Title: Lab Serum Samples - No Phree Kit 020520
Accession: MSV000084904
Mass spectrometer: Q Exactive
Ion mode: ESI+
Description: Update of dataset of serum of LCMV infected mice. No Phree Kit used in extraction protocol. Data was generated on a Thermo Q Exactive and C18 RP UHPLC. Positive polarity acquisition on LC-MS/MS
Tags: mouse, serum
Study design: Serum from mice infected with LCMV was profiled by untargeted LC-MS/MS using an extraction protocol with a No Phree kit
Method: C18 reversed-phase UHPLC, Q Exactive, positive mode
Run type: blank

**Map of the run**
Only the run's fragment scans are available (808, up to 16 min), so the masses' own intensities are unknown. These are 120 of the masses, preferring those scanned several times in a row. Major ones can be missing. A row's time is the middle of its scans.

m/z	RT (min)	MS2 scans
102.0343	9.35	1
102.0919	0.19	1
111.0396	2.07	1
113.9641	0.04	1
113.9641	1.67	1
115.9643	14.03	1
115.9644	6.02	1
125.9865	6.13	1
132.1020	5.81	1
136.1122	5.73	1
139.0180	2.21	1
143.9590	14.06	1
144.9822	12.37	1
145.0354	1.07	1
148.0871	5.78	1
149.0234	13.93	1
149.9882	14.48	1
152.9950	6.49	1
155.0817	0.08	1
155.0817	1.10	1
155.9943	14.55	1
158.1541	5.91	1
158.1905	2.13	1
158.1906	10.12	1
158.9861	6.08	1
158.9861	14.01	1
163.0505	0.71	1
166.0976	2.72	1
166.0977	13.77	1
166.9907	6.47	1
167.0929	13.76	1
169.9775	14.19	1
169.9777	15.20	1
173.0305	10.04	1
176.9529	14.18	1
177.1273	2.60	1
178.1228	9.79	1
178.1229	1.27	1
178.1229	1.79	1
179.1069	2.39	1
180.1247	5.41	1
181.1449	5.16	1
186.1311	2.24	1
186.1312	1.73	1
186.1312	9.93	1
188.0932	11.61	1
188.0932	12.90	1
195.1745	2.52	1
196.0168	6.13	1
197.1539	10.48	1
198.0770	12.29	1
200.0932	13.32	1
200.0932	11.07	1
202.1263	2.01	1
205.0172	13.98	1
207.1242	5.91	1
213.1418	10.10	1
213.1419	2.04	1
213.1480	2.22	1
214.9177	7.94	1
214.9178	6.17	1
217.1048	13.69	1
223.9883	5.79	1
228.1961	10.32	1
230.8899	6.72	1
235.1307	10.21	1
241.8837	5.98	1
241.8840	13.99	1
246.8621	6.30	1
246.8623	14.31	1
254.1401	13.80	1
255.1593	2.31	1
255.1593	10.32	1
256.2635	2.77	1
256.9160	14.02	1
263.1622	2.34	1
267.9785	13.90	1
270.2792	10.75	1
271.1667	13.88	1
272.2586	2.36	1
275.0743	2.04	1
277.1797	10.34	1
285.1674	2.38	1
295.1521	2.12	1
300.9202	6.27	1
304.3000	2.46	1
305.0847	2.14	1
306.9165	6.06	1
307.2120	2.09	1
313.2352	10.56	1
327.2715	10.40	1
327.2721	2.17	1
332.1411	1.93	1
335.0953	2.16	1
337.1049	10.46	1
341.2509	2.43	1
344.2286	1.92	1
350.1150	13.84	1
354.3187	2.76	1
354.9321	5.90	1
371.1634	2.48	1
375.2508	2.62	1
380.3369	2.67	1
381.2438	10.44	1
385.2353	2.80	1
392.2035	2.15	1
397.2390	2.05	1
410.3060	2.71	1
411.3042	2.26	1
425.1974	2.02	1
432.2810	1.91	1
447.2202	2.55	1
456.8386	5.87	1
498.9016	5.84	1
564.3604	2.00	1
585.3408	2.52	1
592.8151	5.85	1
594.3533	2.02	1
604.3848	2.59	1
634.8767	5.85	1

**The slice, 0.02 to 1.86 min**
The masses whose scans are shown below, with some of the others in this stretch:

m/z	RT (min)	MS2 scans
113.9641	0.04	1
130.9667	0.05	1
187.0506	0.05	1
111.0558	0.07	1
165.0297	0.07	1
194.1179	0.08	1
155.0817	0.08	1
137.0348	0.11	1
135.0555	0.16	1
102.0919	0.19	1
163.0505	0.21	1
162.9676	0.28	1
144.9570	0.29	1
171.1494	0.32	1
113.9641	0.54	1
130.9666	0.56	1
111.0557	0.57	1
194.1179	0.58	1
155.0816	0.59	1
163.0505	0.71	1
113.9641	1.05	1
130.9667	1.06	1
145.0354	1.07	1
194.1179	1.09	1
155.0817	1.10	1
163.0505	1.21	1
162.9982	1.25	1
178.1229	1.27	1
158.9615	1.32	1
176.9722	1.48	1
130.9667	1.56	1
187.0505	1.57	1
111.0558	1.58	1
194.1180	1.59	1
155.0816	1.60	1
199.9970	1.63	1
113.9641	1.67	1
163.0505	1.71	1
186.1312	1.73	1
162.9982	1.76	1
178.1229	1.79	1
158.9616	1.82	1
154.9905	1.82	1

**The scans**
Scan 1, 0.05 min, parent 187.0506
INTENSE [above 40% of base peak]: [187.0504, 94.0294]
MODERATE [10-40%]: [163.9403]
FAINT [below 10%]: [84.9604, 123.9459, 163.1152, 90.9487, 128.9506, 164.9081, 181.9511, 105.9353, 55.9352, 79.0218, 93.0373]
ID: Possibly a dimer of the ion at 94.0294. Low-mass fragments fit 94.0294 C5H4NO+. No formula scored well. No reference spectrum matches.

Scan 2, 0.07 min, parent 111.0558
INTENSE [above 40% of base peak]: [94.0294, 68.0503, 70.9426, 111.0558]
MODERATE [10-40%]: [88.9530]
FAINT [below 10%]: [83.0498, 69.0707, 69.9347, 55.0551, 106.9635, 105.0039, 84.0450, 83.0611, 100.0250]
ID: Likely formula C5H6N2O ([M+H]+, ion C5H7N2O+). (p = 0.86).
Assigned peaks:
- 55.0551 = C4H7+ (loss of CN2O)
- 68.0503 = C4H6N+ (loss of HNCO)
- 83.0611 = C4H7N2+ (loss of CO)
- 84.0450 = C4H6NO+ (loss of HCN)
- 94.0294 = C5H4NO+ (loss of NH3)
- 111.0558 = C5H7N2O+ precursor
Ranked candidates for C5H6N2O [M+H]+:
- 1H-Pyrrole-2-carboxamide, NC(=O)c1ccc[nH]1 0.08
- 1,3-dihydro-1,3-diazepin-2-one, O=C1NC=CC=CN1 0.08
- 2,4-diazabicyclo[3.2.0]hept-6-en-3-one, O=C1NC2C=CC2N1 0.03
- none of these 0.81

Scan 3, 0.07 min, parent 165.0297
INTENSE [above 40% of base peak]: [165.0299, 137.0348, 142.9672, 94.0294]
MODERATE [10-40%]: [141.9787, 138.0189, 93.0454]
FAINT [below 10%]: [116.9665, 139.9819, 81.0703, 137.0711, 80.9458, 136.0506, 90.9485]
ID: Likely formula C7H4N2O3 ([M+H]+, ion C7H5N2O3+). (p = 0.95).
Assigned peaks:
- 93.0454 = C5H5N2+ (loss of C2O3)
- 94.0294 = C5H4NO+ (loss of C2HNO2)
- 137.0348 = C6H5N2O2+ (loss of CO)
- 138.0189 = C6H4NO3+ (loss of HCN)
- 165.0299 = C7H5N2O3+ precursor

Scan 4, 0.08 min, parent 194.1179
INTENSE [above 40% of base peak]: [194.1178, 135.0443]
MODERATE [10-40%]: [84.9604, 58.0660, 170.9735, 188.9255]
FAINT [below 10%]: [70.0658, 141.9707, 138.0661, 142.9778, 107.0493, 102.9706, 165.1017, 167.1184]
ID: Composition C11H16NO2+; not identified further. (p = 1.00).
Assigned peaks:
- 58.0660 = C3H8N+ (loss of C8H8O2)
- 70.0658 = C4H8N+ (loss of C7H8O2)
- 107.0493 = C7H7O+ (loss of C4H9NO)
- 135.0443 = C8H7O2+ (loss of C3H9N)
- 194.1178 = C11H16NO2+ precursor
Ranked candidates for C11H16NO2 [M]+:
- (4-carboxyphenyl)methyl-trimethylazanium, C[N+](C)(C)Cc1ccc(C(=O)O)cc1 0.30
- (3-carboxyphenyl)methyl-trimethylazanium, C[N+](C)(C)Cc1cccc(C(=O)O)c1 0.05
- none of these 0.65

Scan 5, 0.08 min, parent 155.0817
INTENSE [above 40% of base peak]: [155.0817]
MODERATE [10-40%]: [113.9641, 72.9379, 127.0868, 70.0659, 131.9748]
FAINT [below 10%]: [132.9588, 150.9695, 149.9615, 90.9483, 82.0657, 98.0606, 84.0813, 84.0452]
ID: Composition C7H11N2O2+; not identified further.

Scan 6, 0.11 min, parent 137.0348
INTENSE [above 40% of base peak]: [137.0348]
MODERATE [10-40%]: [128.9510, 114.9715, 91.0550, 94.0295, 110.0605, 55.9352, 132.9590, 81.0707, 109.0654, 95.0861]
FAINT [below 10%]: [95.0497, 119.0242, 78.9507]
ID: Ion formula probably C6H5N2O2+.

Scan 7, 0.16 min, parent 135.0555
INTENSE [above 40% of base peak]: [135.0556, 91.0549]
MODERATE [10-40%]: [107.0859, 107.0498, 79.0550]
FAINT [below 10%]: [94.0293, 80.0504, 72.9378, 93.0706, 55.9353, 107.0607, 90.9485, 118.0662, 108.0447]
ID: Composition C7H7N2O+; not identified further.

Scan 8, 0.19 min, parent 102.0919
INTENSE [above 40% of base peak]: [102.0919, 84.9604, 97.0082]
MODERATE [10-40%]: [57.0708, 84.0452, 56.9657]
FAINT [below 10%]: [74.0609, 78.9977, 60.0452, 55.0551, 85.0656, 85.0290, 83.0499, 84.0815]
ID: Composition C5H12NO+; not identified further.

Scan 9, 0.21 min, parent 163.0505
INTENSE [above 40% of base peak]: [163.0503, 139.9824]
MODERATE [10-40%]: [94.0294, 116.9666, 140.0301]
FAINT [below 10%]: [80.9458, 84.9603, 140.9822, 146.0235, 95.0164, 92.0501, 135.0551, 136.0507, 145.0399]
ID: Ion formula probably C8H7N2O2+. The call may need more than this one scan.

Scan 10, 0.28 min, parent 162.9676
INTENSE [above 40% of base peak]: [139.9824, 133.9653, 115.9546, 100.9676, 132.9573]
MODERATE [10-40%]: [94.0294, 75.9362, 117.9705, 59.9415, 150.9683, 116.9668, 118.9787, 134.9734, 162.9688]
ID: Likely inorganic or metal-containing ion. (p = 0.80)

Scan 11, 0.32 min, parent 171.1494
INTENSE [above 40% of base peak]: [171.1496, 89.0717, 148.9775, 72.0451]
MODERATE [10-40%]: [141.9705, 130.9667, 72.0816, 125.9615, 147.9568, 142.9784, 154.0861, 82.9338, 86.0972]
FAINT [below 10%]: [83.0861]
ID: Ion formula probably C9H19N2O+. The call may need more than this one scan.

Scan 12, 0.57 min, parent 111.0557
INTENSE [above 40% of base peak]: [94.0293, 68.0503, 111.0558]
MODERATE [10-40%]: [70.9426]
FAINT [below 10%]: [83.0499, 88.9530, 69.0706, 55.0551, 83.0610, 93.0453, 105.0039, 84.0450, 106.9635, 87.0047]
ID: Likely formula C5H6N2O ([M+H]+, ion C5H7N2O+). (p = 0.86).
Assigned peaks:
- 55.0551 = C4H7+ (loss of CN2O)
- 68.0503 = C4H6N+ (loss of HNCO)
- 83.0610 = C4H7N2+ (loss of CO)
- 94.0293 = C5H4NO+ (loss of NH3)
- 111.0558 = C5H7N2O+ precursor
Ranked candidates for C5H6N2O [M+H]+:
- 1H-Pyrrole-2-carboxamide, NC(=O)c1ccc[nH]1 0.08
- 1,3-dihydro-1,3-diazepin-2-one, O=C1NC=CC=CN1 0.08
- 2,4-diazabicyclo[3.2.0]hept-6-en-3-one, O=C1NC2C=CC2N1 0.03
- none of these 0.81

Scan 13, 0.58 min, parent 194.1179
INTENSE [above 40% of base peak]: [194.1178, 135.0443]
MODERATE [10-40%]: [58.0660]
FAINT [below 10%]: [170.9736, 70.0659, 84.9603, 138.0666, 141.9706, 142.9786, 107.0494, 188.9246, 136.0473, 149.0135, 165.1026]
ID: Likely formula C11H15NO2 ([M+H]+, ion C11H16NO2+). (p = 0.91).
Assigned peaks:
- 58.0660 = C3H8N+ (loss of C8H8O2)
- 70.0659 = C4H8N+ (loss of C7H8O2)
- 107.0494 = C7H7O+ (loss of C4H9NO)
- 135.0443 = C8H7O2+ (loss of C3H9N)
- 194.1178 = C11H16NO2+ precursor

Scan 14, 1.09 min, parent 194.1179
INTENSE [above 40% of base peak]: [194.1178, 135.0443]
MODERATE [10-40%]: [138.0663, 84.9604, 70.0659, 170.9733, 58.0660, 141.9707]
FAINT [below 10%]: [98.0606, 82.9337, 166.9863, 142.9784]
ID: Likely formula C11H15NO2 ([M+H]+, ion C11H16NO2+). (p = 0.92).
Assigned peaks:
- 58.0660 = C3H8N+ (loss of C8H8O2)
- 70.0659 = C4H8N+ (loss of C7H8O2)
- 98.0606 = C5H8NO+ (loss of C6H8O)
- 135.0443 = C8H7O2+ (loss of C3H9N)
- 194.1178 = C11H16NO2+ precursor
Ranked candidates for C11H15NO2 [M+H]+:
- 1,3-Benzodioxolylbutanamine, CCC(N)Cc1ccc2c(c1)OCO2 0.09
- CCC(N)Cc1ccc2cc1OCO2 0.05
- CNC(C)Cc1cccc(C(=O)O)c1 (in silico) 0.04
- none of these 0.82

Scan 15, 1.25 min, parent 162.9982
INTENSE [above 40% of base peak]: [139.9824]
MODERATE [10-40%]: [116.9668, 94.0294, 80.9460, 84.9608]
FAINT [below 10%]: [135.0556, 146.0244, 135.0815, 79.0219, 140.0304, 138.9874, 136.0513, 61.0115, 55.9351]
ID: Likely inorganic or metal-containing ion. (p = 0.80)

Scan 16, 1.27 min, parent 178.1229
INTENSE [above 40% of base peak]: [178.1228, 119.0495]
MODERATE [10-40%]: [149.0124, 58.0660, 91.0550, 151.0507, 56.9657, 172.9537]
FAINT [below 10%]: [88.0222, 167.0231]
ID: Likely formula C11H15NO ([M+H]+, ion C11H16NO+). (p = 0.96).
Assigned peaks:
- 58.0660 = C3H8N+ (loss of C8H8O)
- 91.0550 = C7H7+ (loss of C4H9NO)
- 119.0495 = C8H7O+ (loss of C3H9N)
- 178.1228 = C11H16NO+ precursor

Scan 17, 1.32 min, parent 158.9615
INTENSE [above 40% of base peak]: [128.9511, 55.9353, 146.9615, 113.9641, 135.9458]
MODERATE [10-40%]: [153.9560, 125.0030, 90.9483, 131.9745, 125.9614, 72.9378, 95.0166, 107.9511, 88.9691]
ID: Likely salt cluster ion. (p = 0.80)

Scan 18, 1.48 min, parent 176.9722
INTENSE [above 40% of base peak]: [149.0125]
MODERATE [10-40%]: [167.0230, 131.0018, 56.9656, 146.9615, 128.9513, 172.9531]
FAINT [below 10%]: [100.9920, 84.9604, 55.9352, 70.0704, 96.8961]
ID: Likely inorganic or metal-containing ion. (p = 0.80)

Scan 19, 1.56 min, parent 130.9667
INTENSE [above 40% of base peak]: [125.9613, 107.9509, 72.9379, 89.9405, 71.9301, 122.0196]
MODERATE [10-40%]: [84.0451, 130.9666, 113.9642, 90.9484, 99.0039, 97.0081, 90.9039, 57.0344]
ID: Reads as iron adduct ion (FeC2H5NO2+). (p = 0.97)

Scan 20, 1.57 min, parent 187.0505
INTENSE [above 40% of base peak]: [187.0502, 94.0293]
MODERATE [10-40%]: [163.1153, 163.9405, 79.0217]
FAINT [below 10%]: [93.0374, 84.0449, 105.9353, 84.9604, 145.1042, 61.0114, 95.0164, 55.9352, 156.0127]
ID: Possibly a dimer of the ion at 94.0293. Low-mass fragments fit 94.0293 C5H4NO+. No formula scored well. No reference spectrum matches.

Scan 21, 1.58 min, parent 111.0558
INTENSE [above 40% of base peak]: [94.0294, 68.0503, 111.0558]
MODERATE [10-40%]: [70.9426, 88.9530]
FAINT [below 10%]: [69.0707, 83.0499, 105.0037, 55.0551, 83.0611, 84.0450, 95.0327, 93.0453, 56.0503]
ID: Likely formula C5H6N2O ([M+H]+, ion C5H7N2O+). (p = 0.86).
Assigned peaks:
- 55.0551 = C4H7+ (loss of CN2O)
- 68.0503 = C4H6N+ (loss of HNCO)
- 83.0611 = C4H7N2+ (loss of CO)
- 84.0450 = C4H6NO+ (loss of HCN)
- 94.0294 = C5H4NO+ (loss of NH3)
- 111.0558 = C5H7N2O+ precursor
Ranked candidates for C5H6N2O [M+H]+:
- 1H-Pyrrole-2-carboxamide, NC(=O)c1ccc[nH]1 0.08
- 1,3-dihydro-1,3-diazepin-2-one, O=C1NC=CC=CN1 0.08
- 2,4-diazabicyclo[3.2.0]hept-6-en-3-one, O=C1NC2C=CC2N1 0.03
- none of these 0.81

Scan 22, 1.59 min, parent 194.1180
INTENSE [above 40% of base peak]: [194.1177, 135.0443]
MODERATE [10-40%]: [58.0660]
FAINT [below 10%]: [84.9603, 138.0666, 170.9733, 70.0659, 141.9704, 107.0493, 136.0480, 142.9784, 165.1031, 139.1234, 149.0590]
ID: Composition C11H16NO2+; not identified further. This scan alone may not settle the call. (p = 0.98).
Assigned peaks:
- 58.0660 = C3H8N+ (loss of C8H8O2)
- 70.0659 = C4H8N+ (loss of C7H8O2)
- 107.0493 = C7H7O+ (loss of C4H9NO)
- 135.0443 = C8H7O2+ (loss of C3H9N)
- 194.1177 = C11H16NO2+ precursor
Ranked candidates for C11H16NO2 [M]+:
- (4-carboxyphenyl)methyl-trimethylazanium, C[N+](C)(C)Cc1ccc(C(=O)O)cc1 0.47
- (3-carboxyphenyl)methyl-trimethylazanium, C[N+](C)(C)Cc1cccc(C(=O)O)c1 0.04
- none of these 0.49

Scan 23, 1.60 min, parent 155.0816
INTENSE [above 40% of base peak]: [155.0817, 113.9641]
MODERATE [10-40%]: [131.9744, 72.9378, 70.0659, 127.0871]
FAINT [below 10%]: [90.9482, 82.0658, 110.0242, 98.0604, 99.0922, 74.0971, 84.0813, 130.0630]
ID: Composition C7H11N2O2+; not identified further.

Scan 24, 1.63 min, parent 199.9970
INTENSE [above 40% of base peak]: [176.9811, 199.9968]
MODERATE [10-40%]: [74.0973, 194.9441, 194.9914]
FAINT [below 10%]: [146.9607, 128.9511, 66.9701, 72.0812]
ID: Likely inorganic or metal-containing ion. (p = 0.80)

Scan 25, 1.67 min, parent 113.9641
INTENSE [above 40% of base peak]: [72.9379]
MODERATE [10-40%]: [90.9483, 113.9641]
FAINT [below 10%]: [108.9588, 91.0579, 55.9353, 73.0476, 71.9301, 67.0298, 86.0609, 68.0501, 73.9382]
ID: Reads as iron adduct ion (FeC2H4NO+). (p = 0.97)

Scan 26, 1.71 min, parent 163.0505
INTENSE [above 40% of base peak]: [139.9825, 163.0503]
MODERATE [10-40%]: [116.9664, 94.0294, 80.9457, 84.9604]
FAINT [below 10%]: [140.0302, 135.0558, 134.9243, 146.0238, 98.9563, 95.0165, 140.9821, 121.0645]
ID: Ion formula probably C8H7N2O2+. The call may need more than this one scan. Much of the strong signal is not assigned to this ion.

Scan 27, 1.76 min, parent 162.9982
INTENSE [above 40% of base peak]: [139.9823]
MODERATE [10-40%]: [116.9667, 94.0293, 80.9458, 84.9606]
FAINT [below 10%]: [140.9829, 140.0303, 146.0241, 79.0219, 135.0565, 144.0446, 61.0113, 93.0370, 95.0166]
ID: Likely inorganic or metal-containing ion. (p = 0.80)

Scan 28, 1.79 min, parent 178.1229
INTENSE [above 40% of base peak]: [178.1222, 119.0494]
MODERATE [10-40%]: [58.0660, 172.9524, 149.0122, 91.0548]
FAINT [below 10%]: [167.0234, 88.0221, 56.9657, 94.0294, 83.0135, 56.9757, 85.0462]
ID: Composition C11H16NO+; not identified further. (p = 1.00).
Assigned peaks:
- 58.0660 = C3H8N+ (loss of C8H8O)
- 91.0548 = C7H7+ (loss of C4H9NO)
- 94.0294 = C5H4NO+ (loss of C6H12)
- 119.0494 = C8H7O+ (loss of C3H9N)
- 178.1222 = C11H16NO+ precursor
Ranked candidates for C11H16NO [M]+:
- (2-formylphenyl)methyl-trimethylazanium, C[N+](C)(C)Cc1ccccc1C=O 0.16
- (3-formylphenyl)methyl-trimethylazanium, C[N+](C)(C)Cc1cccc(C=O)c1 0.11
- trimethyl(phenacyl)azanium, C[N+](C)(C)CC(=O)c1ccccc1 0.06
- none of these 0.67

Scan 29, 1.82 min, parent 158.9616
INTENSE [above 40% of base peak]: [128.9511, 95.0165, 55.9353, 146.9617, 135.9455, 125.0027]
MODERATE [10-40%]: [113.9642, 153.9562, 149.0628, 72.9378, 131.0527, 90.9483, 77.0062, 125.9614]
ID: Likely salt cluster ion. (p = 0.80)

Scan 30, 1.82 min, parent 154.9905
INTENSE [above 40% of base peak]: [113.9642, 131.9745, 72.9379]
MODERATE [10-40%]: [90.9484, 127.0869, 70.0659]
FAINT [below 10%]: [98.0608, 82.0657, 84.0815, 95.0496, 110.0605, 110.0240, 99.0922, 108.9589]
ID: Likely inorganic or metal-containing ion. (p = 0.80)

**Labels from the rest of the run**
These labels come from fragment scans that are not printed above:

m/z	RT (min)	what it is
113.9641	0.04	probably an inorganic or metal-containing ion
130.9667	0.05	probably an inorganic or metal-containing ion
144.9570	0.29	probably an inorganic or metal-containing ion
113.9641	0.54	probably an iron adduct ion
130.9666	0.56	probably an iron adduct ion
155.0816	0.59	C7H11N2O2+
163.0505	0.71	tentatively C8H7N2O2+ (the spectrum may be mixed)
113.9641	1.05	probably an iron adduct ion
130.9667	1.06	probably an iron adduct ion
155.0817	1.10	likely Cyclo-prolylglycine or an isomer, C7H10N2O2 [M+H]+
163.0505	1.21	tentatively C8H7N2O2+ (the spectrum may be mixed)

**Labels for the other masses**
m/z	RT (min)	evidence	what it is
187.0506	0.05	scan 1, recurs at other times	no label (perhaps background, or a peak's tail)
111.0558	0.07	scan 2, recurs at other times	probably C5H6N2O [M+H]+ (perhaps background, or a peak's tail)
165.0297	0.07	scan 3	probably C7H4N2O3 [M+H]+
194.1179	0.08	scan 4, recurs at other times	C11H16NO2+ (perhaps background, or a peak's tail)
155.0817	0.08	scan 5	probably C7H11N2O2+
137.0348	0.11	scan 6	tentatively C6H5N2O2+
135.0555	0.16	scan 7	probably C7H7N2O+
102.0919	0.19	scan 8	probably C5H12NO+
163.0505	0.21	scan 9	tentatively C8H7N2O2+
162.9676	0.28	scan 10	probably an inorganic or metal-containing ion
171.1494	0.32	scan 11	tentatively C9H19N2O+
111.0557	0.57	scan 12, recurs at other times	probably C5H6N2O [M+H]+ (perhaps background, or a peak's tail)
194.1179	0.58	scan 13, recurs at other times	probably C11H15NO2 [M+H]+ (perhaps background, or a peak's tail)
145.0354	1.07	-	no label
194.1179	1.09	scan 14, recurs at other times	probably C11H15NO2 [M+H]+ (perhaps background, or a peak's tail)
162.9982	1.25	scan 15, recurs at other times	probably an inorganic or metal-containing ion (perhaps background, or a peak's tail)
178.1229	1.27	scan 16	probably C11H15NO [M+H]+
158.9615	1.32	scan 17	probably a salt cluster ion
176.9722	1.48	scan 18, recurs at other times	probably an inorganic or metal-containing ion (perhaps background, or a peak's tail)
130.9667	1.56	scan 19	probably an iron adduct ion
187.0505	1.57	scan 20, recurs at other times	no label (perhaps background, or a peak's tail)
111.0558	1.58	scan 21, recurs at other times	probably C5H6N2O [M+H]+ (perhaps background, or a peak's tail)
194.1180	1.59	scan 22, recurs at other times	probably C11H16NO2+ (perhaps background, or a peak's tail)
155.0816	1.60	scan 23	probably C7H11N2O2+
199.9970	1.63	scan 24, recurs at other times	probably an inorganic or metal-containing ion (perhaps background, or a peak's tail)
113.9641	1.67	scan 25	probably an iron adduct ion
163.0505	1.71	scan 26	tentatively C8H7N2O2+ (the spectrum may be mixed)
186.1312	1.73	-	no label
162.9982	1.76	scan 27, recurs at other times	probably an inorganic or metal-containing ion (perhaps background, or a peak's tail)
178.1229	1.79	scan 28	C11H16NO+
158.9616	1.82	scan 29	probably a salt cluster ion
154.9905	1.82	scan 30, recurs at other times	probably an inorganic or metal-containing ion (perhaps background, or a peak's tail)